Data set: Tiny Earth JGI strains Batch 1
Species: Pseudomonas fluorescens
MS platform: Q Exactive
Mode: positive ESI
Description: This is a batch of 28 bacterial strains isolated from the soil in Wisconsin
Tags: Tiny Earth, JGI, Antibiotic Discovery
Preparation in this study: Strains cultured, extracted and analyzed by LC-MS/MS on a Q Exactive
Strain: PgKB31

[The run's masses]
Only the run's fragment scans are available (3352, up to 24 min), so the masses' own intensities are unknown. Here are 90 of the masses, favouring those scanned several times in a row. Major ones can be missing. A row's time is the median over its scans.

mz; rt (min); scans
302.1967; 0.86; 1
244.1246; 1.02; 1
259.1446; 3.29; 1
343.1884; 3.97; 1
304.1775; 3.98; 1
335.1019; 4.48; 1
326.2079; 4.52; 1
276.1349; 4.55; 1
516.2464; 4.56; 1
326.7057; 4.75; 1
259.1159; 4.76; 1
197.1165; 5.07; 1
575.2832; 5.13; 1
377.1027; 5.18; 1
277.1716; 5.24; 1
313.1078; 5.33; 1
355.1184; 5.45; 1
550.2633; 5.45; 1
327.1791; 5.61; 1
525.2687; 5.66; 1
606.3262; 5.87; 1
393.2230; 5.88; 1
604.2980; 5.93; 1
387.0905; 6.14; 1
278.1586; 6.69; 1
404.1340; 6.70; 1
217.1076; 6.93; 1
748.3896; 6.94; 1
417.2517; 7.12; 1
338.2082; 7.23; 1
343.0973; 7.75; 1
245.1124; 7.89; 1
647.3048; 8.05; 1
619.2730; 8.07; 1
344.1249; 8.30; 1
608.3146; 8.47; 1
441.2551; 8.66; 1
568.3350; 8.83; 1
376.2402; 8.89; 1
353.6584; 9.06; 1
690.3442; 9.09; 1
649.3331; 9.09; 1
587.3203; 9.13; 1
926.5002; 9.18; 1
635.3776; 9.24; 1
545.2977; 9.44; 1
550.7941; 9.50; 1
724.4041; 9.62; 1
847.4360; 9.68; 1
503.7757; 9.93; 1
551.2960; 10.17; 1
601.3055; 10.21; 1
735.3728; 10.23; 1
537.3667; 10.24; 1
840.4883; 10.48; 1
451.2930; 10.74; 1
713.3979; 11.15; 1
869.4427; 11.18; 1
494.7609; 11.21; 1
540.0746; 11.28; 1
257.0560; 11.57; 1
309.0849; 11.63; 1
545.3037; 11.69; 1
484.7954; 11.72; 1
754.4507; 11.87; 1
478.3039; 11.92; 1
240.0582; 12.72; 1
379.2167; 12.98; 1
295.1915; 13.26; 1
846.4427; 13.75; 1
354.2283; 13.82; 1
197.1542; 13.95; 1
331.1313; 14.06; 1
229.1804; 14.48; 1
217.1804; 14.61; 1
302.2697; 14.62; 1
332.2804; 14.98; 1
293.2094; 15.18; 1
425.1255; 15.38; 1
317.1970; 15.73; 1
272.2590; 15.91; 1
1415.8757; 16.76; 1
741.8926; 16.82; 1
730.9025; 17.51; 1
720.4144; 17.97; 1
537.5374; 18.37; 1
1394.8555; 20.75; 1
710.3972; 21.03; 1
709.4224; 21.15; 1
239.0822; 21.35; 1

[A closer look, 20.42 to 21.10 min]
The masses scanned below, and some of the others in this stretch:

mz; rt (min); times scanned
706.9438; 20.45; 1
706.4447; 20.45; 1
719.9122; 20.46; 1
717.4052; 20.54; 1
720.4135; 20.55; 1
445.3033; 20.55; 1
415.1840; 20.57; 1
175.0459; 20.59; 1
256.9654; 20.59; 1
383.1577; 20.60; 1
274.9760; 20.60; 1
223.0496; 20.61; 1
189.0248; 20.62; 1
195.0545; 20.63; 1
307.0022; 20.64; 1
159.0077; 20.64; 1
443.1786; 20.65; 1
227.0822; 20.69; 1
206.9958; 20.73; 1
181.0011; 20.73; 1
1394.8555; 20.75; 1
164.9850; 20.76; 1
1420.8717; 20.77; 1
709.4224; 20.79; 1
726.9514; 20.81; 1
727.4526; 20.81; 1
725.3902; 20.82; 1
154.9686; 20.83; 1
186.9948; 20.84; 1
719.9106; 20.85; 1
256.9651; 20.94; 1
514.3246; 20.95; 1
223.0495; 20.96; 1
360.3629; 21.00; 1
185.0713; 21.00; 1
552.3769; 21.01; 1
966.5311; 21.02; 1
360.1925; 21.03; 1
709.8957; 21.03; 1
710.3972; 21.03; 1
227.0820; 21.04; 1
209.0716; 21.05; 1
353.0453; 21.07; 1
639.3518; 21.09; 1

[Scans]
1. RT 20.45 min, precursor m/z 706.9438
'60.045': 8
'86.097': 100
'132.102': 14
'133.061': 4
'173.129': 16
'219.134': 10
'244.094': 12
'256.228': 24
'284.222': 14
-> Fragments with one fitting formula: 173.129 C8H17N2O2+, 132.102 C6H14NO2+, 86.097 C5H12N+. Often a marker: 86.097 (leucine or isoleucine immonium); isomers are possible.

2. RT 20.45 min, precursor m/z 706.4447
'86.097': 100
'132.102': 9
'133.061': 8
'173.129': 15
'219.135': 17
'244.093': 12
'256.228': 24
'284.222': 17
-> Fragments with one fitting formula: 173.129 C8H17N2O2+, 132.102 C6H14NO2+, 86.097 C5H12N+. Often a marker: 86.097 (leucine or isoleucine immonium); isomers are possible.

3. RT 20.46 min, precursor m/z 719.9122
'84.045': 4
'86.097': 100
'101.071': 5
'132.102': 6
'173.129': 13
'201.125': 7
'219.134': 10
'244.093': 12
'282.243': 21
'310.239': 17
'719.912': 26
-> Fragments with one fitting formula: 173.129 C8H17N2O2+, 132.102 C6H14NO2+, 86.097 C5H12N+. Often a marker: 86.097 (leucine or isoleucine immonium); isomers are possible.

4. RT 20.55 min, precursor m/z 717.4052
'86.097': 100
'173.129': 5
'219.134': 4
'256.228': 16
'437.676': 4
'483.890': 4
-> Fragments with one fitting formula: 173.129 C8H17N2O2+, 86.097 C5H12N+. Often a marker: 86.097 (leucine or isoleucine immonium); isomers are possible.

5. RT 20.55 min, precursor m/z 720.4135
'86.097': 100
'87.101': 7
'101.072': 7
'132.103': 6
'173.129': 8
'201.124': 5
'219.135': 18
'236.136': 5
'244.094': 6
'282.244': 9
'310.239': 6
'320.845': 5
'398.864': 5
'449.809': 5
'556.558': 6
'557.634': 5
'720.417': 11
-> Fragments with one fitting formula: 173.129 C8H17N2O2+, 132.103 C6H14NO2+, 101.072 C4H9N2O+.

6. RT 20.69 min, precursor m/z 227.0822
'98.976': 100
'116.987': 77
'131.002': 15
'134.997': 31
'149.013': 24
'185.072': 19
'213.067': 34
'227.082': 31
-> Tentative composition C13H11N2O2+. This spectrum alone may not be enough to confirm it. Some main peaks are unassigned, so the spectrum may be mixed.

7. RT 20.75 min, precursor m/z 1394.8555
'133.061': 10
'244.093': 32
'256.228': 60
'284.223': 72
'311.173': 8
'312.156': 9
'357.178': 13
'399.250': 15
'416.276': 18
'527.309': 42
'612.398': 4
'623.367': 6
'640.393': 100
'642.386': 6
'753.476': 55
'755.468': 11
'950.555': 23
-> Fragment formulas: 416.276 C20H38N3O6+, 284.223 C16H30NO3+, 256.228 C15H30NO2+, 244.093 C9H14N3O5+. Ion formula C66H116N13O19+; adduct and structure open. Estimated probability 0.97. Likely class: Peptidomimetics.

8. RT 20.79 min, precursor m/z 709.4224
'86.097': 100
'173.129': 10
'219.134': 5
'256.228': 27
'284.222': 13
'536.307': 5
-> Ranked ion formulas (unconfirmed): C44H57N2O6+, score 0.17. Fragments with one fitting formula: 173.129 C8H17N2O2+, 86.097 C5H12N+. Often a marker: 86.097 (leucine or isoleucine immonium); isomers are possible.

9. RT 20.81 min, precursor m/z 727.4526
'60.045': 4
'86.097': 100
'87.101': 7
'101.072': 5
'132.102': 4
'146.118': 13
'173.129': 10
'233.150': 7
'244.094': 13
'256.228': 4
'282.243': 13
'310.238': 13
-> Fragments with one fitting formula: 173.129 C8H17N2O2+, 146.118 C7H16NO2+, 86.097 C5H12N+. Often a marker: 86.097 (leucine or isoleucine immonium); isomers are possible.

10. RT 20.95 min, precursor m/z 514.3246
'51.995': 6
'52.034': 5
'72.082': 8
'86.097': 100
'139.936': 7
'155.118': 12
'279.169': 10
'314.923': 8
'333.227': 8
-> Ranked ion formulas (unconfirmed): C24H44N5O7+, score 0.08. Fragments with one fitting formula: 155.118 C8H15N2O+, 86.097 C5H12N+. Often a marker: 86.097 (leucine or isoleucine immonium); isomers are possible.

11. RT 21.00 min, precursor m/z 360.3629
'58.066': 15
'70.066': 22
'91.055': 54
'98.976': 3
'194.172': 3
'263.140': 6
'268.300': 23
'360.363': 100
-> Assigned ions: 268.300 C18H38N+, 91.055 C7H7+, 70.066 C4H8N+, 58.066 C3H8N+. [M]+ of C25H46N; a weak lead is Cetalkonium, CCCCCCCCCCCCCCCC[N+](C)(C)Cc1ccccc1 or something close to it. Estimated probability 0.68. Likely class: Benzene and substituted derivatives.

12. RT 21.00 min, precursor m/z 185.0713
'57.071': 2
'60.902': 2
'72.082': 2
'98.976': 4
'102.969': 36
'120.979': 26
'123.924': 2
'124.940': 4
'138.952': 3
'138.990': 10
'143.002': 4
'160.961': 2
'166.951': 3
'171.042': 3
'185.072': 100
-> Ion formula C11H9N2O+; adduct and structure open. Possibly formed in the source.

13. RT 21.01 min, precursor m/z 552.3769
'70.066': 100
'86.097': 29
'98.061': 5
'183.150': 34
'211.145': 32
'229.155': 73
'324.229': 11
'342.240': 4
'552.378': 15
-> Assigned ions: 229.155 C11H21N2O3+, 70.066 C4H8N+. C28H50N5O6+; most likely C28H49N5O6 as [M+H]+. No structure assigned. Estimated probability 0.99. Likely class: Carboxylic acids and derivatives.
Candidates for C28H49N5O6 [M+H]+, with the chance of each: CC(C)CC(N)C(=O)N1CCCC1C(=O)NC(CC(C)C)C(=O)N1CCCC1C(=O)NC(CC(C)C)C(=O)O, p=0.22; CCC(C)C(N)C(=O)N1CCCC1C(=O)NC(C(=O)N1CCCC1C(=O)NC(C(=O)O)C(C)CC)C(C)CC (in silico), p=0.14; something else, p=0.64

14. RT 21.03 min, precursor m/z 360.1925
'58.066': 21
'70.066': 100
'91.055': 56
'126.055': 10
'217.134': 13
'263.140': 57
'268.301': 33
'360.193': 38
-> C19H26N3O4+; most likely C19H25N3O4 as [M+H]+. No structure assigned. Estimated probability 1.00.
Candidates for C19H25N3O4 [M+H]+, with the chance of each: Pro-Pro-Phe, O=C(O)C(Cc1ccccc1)NC(=O)C1CCCN1C(=O)C1CCCN1, p=0.08; Pro-Phe-Pro, O=C(NC(Cc1ccccc1)C(=O)N1CCCC1C(=O)O)C1CCCN1, p=0.06; something else, p=0.86

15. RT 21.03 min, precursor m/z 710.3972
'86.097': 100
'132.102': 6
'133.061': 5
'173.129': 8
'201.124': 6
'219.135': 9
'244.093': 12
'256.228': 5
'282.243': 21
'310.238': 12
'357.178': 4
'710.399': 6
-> Fragments with one fitting formula: 173.129 C8H17N2O2+, 132.102 C6H14NO2+, 86.097 C5H12N+. Often a marker: 86.097 (leucine or isoleucine immonium); isomers are possible.

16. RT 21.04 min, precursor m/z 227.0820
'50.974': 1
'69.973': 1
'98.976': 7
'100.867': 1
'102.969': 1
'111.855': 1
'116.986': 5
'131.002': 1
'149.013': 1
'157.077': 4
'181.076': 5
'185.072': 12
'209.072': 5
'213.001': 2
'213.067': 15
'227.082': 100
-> Peaks explained: 213.067 C12H9N2O2+, 209.072 C13H9N2O+, 185.072 C11H9N2O+. C13H11N2O2+; most likely C13H10N2O2 as [M+H]+. No structure assigned. Estimated probability 0.96.

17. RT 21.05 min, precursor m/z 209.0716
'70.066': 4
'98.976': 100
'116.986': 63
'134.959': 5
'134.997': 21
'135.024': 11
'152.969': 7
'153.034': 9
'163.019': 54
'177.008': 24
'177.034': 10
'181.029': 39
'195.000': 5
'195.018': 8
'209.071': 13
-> Ion formula C13H9N2O+; adduct and structure open. This ion alone may not settle the call. Some main peaks are unassigned, so the spectrum may be mixed.

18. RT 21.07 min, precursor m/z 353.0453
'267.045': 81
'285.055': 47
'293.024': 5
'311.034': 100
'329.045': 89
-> Ranked ion formulas (unconfirmed): C14H13N2O7S+, score 0.10. Neutral losses: C2H2O to 311.034, C3H2O3 to 267.045.

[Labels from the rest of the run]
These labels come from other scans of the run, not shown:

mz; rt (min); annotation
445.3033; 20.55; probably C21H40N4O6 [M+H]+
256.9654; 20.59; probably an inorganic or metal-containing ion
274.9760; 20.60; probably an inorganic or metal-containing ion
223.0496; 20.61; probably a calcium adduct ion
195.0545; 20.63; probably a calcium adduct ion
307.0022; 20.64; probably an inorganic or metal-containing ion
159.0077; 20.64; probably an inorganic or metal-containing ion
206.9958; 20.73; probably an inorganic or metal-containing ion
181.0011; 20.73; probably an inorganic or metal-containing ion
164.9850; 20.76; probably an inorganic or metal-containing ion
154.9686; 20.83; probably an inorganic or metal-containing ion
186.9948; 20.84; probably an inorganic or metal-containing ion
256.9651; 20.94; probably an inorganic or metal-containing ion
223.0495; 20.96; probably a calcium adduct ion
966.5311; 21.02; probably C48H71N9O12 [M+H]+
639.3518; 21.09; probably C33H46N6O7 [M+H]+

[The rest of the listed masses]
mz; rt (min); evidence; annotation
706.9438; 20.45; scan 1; unknown
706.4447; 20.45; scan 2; unknown
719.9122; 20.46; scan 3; unknown
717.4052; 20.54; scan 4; unknown
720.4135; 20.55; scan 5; unknown
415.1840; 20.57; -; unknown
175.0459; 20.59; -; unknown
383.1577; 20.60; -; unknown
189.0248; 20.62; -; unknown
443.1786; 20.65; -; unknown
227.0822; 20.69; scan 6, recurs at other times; tentatively C13H11N2O2+ (the spectrum may be mixed) (perhaps background, or a peak's tail)
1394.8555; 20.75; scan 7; C66H116N13O19+
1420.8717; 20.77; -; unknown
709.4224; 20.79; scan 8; unknown
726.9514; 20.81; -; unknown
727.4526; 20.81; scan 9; unknown
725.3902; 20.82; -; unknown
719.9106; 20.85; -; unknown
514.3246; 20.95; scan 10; unknown
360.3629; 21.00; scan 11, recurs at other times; tentatively Cetalkonium or an isomer, C25H46N [M]+, usually a lab contaminant (perhaps background, or a peak's tail)
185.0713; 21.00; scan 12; probably C11H9N2O+
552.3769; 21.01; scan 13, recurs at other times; probably C28H49N5O6 [M+H]+ (perhaps background, or a peak's tail)
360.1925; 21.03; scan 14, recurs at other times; probably C19H25N3O4 [M+H]+ (perhaps background, or a peak's tail)
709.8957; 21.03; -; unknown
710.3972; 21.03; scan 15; unknown
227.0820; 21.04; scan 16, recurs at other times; probably C13H10N2O2 [M+H]+ (perhaps background, or a peak's tail)
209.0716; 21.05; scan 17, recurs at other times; probably C13H9N2O+ (the spectrum may be mixed) (perhaps background, or a peak's tail)
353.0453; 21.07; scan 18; unknown